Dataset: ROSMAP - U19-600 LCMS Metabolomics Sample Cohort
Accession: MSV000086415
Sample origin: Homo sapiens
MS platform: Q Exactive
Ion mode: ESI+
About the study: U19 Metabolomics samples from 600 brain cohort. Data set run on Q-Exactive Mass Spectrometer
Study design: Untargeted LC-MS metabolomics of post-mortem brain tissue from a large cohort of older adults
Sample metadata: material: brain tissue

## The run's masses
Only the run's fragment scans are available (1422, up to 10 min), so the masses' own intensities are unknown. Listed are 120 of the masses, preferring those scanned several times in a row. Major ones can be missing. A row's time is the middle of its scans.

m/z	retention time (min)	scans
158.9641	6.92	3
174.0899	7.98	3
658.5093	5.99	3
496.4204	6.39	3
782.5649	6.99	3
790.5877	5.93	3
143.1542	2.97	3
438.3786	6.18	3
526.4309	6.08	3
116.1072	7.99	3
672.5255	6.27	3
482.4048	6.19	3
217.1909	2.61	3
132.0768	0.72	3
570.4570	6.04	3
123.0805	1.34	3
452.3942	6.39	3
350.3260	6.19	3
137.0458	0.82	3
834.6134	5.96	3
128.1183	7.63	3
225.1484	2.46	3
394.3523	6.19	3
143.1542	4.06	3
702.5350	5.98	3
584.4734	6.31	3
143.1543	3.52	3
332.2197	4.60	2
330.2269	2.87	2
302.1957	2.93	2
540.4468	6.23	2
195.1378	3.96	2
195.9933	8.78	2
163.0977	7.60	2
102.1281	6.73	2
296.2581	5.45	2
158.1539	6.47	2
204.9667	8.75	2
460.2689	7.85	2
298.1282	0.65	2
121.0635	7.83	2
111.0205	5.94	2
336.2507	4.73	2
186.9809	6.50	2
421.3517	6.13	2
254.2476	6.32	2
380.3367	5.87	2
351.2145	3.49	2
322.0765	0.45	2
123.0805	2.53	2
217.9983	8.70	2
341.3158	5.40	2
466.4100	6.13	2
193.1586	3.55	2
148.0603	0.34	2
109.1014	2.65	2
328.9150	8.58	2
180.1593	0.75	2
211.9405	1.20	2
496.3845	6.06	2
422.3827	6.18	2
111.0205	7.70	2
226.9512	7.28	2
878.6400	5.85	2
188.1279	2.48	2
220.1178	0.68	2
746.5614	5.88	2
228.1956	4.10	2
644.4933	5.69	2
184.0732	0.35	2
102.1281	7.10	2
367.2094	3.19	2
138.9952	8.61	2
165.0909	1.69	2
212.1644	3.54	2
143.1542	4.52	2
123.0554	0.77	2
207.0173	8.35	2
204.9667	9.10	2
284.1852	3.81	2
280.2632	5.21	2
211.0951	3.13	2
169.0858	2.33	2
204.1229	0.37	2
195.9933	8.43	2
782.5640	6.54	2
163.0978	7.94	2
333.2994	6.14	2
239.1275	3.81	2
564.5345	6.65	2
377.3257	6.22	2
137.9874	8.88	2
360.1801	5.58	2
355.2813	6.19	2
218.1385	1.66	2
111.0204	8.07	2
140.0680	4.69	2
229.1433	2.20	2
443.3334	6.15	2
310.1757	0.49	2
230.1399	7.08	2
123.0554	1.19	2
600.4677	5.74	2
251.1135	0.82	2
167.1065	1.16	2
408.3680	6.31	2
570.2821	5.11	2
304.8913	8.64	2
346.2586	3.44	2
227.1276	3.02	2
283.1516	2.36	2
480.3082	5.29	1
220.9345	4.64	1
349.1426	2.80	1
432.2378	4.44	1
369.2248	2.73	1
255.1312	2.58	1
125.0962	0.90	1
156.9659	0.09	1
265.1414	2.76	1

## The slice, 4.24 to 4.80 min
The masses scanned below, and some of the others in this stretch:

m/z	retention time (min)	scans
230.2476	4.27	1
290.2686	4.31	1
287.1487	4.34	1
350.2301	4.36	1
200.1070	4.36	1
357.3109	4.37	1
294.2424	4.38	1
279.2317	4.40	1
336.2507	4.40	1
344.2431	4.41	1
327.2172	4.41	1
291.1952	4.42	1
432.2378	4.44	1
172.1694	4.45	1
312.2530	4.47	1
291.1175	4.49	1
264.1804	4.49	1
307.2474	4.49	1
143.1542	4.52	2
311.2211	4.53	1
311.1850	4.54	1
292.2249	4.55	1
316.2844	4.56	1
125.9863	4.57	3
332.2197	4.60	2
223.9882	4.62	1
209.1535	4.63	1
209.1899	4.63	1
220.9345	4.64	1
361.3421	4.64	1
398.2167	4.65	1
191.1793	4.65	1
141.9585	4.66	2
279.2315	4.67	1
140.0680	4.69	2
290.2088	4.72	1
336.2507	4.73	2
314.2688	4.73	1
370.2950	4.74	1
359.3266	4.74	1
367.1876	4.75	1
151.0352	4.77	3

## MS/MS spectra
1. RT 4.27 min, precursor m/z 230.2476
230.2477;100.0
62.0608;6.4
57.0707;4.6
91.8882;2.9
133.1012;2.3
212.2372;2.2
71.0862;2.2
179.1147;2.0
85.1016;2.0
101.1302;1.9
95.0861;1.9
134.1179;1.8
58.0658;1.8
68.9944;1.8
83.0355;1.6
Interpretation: Ion C14H32NO+, likely [M+H]+ of C14H31NO; structure open. Estimated probability 0.92.
Peaks: 57.0707 C4H9+ | 58.0658 C3H8N+ | 62.0608 C2H8NO+ | 71.0862 C5H11+ | 85.1016 C6H13+ | 95.0861 C7H11+ | 212.2372 C14H30N+ loss of H2O | 230.2477 C14H32NO+ (precursor)

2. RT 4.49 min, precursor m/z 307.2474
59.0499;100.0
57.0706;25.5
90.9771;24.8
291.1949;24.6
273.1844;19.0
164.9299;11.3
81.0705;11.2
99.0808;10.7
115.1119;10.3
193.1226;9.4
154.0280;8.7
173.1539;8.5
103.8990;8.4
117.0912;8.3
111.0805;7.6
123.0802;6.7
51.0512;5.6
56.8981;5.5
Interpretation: Ion C16H35O5+, likely [M+H]+ of C16H34O5; structure open. Estimated probability 0.97. Likely class: Organooxygen compounds.
Possible structures for C16H34O5 [M+H]+ (probability): CCCCOCC(C)OCC(C)OCC(C)OCC(C)O 0.28 | 3-[3-[3-(3-butoxypropoxy)propoxy]propoxy]propan-1-ol, CCCCOCCCOCCCOCCCOCCCO 0.05 | 2-[2-[2-(2-butoxypropoxy)propoxy]propoxy]propan-1-ol, CCCCOC(C)COC(C)COC(C)COC(C)CO 0.04 | not listed 0.63
Peaks: 57.0706 C4H9+ | 59.0499 C3H7O+ | 81.0705 C6H9+ | 99.0808 C6H11O+ | 111.0805 C7H11O+ | 115.1119 C7H15O+ | 117.0912 C6H13O2+ | 123.0802 C8H11O+ | 173.1539 C10H21O2+

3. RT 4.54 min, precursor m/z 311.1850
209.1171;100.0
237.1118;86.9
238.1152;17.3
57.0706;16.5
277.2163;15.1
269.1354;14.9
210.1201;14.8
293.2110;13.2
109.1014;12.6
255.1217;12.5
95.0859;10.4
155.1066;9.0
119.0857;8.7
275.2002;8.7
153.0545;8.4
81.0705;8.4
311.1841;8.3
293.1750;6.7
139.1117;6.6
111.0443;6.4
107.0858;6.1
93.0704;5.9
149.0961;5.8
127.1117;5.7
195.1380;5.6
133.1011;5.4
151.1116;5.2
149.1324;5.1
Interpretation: Ion C17H27O5+, likely [M+H]+ of C17H26O5; structure open. Estimated probability 0.87.
Peaks: 57.0706 C4H9+ | 81.0705 C6H9+ | 93.0704 C7H9+ | 95.0859 C7H11+ | 107.0858 C8H11+ | 109.1014 C8H13+ | 111.0443 C6H7O2+ | 119.0857 C9H11+ | 127.1117 C8H15O+ | 133.1011 C10H13+ | 139.1117 C9H15O+ | 149.0961 C10H13O+ | 149.1324 C11H17+ | 151.1116 C10H15O+ | 153.0545 C8H9O3+ | 155.1066 C9H15O2+ | 195.1380 C12H19O2+ | 209.1171 C12H17O3+ | 237.1118 C13H17O4+ loss of C4H10O | 293.1750 C17H25O4+ loss of H2O | 311.1841 C17H27O5+ (precursor)

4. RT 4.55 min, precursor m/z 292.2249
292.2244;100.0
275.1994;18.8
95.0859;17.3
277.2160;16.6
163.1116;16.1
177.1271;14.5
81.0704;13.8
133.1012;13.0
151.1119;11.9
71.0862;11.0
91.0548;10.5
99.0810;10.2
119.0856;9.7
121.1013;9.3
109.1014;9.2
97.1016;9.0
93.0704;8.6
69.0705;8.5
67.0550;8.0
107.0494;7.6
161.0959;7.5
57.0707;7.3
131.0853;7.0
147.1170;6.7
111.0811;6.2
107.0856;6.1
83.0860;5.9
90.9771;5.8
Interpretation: Mass differences fit NH3 to 275.1994. Small ions: 111.0811 C7H11O+, 109.1014 C8H13+, 99.0810 C6H11O+, 97.1016 C7H13+, 95.0859 C7H11+, 91.0548 C7H7+, 83.0860 C6H11+, 81.0704 C6H9+.

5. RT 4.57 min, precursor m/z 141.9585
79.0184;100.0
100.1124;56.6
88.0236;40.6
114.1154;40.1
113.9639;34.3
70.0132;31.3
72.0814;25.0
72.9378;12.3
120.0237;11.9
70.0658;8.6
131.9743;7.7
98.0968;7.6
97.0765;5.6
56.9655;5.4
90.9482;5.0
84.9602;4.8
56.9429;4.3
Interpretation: Likely iron adduct ion: FeC3H4NO2+. A better scan would help confirm this. Estimated probability 0.95.

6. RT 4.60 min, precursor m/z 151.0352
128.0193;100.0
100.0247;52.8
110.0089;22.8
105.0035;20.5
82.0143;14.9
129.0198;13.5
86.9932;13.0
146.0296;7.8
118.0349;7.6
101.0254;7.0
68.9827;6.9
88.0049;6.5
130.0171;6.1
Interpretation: Likely magnesium adduct ion: MgC5H7N2O2+. Estimated probability 0.79.

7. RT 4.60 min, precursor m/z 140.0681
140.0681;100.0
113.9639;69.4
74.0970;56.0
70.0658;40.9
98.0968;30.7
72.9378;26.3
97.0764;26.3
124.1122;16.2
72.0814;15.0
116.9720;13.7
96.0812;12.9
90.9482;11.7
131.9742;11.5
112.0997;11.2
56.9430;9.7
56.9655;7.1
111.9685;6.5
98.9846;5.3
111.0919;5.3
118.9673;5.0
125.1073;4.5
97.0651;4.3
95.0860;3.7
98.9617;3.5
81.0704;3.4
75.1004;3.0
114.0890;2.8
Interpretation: Unknown.

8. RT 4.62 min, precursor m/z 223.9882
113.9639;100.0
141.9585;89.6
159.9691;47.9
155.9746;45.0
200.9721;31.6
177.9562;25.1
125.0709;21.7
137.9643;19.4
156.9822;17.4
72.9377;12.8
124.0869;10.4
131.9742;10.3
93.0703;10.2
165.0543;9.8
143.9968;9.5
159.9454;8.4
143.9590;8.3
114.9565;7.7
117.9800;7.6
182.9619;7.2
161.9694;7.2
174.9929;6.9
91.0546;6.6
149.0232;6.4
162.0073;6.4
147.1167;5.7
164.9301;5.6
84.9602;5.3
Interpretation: Likely inorganic or metal-containing ion. Estimated probability 0.80.

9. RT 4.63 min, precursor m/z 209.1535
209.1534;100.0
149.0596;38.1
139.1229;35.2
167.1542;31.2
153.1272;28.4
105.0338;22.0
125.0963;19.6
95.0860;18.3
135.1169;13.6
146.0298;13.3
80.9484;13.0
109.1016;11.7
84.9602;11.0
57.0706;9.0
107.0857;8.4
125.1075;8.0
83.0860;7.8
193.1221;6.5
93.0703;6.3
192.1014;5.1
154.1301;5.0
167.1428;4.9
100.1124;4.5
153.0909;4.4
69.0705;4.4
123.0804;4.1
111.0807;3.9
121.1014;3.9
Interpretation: Tentative composition C13H21O2+. Estimated probability 0.72.
Peaks: 57.0706 C4H9+ | 69.0705 C5H9+ | 83.0860 C6H11+ | 93.0703 C7H9+ | 95.0860 C7H11+ | 105.0338 C7H5O+ | 107.0857 C8H11+ | 109.1016 C8H13+ | 111.0807 C7H11O+ loss of C6H10O | 121.1014 C9H13+ loss of C4H8O2 | 123.0804 C8H11O+ loss of C5H10O | 125.0963 C8H13O+ loss of C5H8O | 135.1169 C10H15+ loss of C3H6O2 | 153.0909 C9H13O2+ loss of C4H8 | 153.1272 C10H17O+ loss of C3H4O | 167.1428 C11H19O+ loss of C2H2O | 193.1221 C12H17O2+ loss of CH4 | 209.1534 C13H21O2+ (precursor)

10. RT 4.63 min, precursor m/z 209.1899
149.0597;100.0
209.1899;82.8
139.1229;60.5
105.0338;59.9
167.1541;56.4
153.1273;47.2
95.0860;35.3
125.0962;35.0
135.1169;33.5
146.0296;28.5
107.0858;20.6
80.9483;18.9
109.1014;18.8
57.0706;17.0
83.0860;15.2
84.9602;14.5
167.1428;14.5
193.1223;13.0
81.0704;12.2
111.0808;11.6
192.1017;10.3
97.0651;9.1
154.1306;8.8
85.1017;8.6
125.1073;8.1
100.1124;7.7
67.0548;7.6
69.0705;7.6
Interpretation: Composition C14H25O+; not identified further.

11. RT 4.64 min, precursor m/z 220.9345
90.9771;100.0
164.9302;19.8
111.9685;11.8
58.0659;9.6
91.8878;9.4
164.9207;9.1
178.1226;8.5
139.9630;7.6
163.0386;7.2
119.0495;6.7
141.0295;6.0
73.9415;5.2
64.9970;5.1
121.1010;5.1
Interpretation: Likely inorganic or metal-containing ion. Estimated probability 0.80.

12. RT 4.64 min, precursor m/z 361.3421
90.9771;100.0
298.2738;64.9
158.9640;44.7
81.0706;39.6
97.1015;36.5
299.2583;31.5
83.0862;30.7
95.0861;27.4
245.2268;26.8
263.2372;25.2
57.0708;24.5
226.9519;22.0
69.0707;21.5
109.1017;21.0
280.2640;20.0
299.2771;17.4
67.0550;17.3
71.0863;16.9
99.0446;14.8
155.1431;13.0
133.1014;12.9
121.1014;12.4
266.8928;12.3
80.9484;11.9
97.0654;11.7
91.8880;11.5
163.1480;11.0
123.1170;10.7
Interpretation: Small ions: 155.1431 C10H19O+, 133.1014 C10H13+, 123.1170 C9H15+, 121.1014 C9H13+, 109.1017 C8H13+, 99.0446 C5H7O2+, 97.1015 C7H13+, 97.0654 C6H9O+, 95.0861 C7H11+.

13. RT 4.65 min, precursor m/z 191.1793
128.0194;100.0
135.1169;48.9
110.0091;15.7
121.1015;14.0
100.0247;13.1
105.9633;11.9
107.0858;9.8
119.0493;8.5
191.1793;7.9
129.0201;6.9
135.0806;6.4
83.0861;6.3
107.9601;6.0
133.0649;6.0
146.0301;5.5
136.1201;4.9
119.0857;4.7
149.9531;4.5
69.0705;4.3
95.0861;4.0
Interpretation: Tentative composition C14H23+. Some main peaks are unassigned, so the spectrum may be mixed.

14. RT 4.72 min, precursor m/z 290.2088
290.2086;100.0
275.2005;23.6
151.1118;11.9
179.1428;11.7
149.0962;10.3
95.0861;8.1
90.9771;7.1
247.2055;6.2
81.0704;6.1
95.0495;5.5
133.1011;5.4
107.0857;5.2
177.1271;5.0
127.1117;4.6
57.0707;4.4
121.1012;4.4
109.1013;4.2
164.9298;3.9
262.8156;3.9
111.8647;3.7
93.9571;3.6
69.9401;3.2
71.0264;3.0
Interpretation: Composition C16H29NNaO2+; not identified further. Another ion of the same compound would help confirm this. Estimated probability 0.94.
Peaks: 57.0707 C4H9+ | 81.0704 C6H9+ | 95.0495 C6H7O+ | 95.0861 C7H11+ | 107.0857 C8H11+ | 109.1013 C8H13+ | 121.1012 C9H13+ | 127.1117 C8H15O+ | 133.1011 C10H13+ | 149.0962 C10H13O+ | 151.1118 C10H15O+ | 177.1271 C12H17O+ | 179.1428 C12H19O+ | 290.2086 C16H29NNaO2+ (precursor)

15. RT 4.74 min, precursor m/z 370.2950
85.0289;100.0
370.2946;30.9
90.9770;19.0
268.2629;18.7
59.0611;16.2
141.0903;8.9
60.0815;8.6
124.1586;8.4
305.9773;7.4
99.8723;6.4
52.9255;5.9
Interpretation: Composition C21H40NO4+; not identified further. Estimated probability 0.97. Likely class: Fatty Acyls. A better scan would help confirm this.
Peaks: 60.0815 C3H10N+ | 85.0289 C4H5O2+ | 141.0903 C8H13O2+ | 370.2946 C21H40NO4+ (precursor)

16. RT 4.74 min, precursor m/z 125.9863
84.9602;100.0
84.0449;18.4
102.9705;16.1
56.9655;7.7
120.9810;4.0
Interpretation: Likely calcium adduct ion: CaC3H4NO2+. Estimated probability 0.65.

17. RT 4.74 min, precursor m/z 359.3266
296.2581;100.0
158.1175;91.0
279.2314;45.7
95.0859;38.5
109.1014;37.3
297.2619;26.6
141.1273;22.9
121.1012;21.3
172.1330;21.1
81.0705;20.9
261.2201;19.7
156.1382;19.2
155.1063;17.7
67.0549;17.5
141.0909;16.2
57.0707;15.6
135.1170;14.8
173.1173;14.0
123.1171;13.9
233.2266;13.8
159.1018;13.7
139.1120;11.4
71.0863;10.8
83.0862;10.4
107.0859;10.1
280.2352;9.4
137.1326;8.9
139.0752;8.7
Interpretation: Tentative composition C20H43N2O3+. Estimated probability 0.67.
Peaks: 57.0707 C4H9+ | 67.0549 C5H7+ | 71.0863 C5H11+ | 81.0705 C6H9+ | 83.0862 C6H11+ | 95.0859 C7H11+ | 107.0859 C8H11+ | 109.1014 C8H13+ | 121.1012 C9H13+ | 123.1171 C9H15+ | 135.1170 C10H15+ | 137.1326 C10H17+ | 139.0752 C8H11O2+ | 139.1120 C9H15O+ | 141.0909 C8H13O2+ | 141.1273 C9H17O+ | 155.1063 C9H15O2+ | 156.1382 C9H18NO+ | 158.1175 C8H16NO2+ | 159.1018 C8H15O3+ | 172.1330 C9H18NO2+ | 173.1173 C9H17O3+ | 233.2266 C17H29+ | 296.2581 C18H34NO2+

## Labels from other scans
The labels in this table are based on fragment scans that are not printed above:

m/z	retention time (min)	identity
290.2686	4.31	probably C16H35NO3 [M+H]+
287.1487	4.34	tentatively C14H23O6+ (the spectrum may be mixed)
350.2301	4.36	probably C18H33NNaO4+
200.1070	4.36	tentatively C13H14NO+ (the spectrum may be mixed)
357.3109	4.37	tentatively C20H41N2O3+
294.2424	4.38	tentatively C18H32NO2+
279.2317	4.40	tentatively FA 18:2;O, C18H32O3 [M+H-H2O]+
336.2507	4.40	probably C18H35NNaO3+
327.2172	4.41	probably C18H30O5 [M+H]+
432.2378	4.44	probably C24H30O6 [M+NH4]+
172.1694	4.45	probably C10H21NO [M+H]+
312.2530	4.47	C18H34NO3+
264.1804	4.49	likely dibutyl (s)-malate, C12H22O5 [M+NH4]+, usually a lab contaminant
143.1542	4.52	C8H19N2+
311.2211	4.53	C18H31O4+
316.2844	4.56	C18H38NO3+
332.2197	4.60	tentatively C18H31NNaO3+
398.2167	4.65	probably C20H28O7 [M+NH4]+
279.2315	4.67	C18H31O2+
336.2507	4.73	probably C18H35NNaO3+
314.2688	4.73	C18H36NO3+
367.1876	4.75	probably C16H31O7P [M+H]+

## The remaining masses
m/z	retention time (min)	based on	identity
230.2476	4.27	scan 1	probably C14H31NO [M+H]+
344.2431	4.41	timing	probably [M+NH4]+ of the molecule that gives 327.2172 (C18H30O5)
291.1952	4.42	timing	probably [M+H-2H2O]+ of the molecule that gives 327.2172 (C18H30O5)
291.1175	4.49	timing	probably [M+2Na-H]+ of the molecule that gives 264.1804 (likely dibutyl (s)-malate), usually a lab contaminant
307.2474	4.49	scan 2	probably C16H34O5 [M+H]+
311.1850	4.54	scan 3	probably C17H26O5 [M+H]+
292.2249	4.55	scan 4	unknown
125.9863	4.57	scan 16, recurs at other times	probably a calcium adduct ion (perhaps background, or a peak's tail)
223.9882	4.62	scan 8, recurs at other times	probably an inorganic or metal-containing ion (perhaps background, or a peak's tail)
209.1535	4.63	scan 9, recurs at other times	tentatively C13H21O2+ (perhaps background, or a peak's tail)
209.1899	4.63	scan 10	probably C14H25O+
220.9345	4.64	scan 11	probably an inorganic or metal-containing ion
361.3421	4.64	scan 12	unknown
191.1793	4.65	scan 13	tentatively C14H23+ (the spectrum may be mixed)
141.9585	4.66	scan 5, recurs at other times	probably an iron adduct ion (perhaps background, or a peak's tail)
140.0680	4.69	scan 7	unknown
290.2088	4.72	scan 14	probably C16H29NNaO2+
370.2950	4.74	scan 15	probably C21H40NO4+
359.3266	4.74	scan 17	tentatively C20H43N2O3+
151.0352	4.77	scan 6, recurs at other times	probably a magnesium adduct ion (perhaps background, or a peak's tail)

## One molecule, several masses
- At 4.41 min, 3 masses probably come from one molecule, C18H30O5: 327.2172 [M+H]+, 344.2431 [M+NH4]+ and 291.1952 [M+H-2H2O]+.
- At 4.49 min, 2 masses probably come from one molecule, likely dibutyl (s)-malate (C12H22O5), usually a lab contaminant: 264.1804 [M+NH4]+ and 291.1175 [M+2Na-H]+.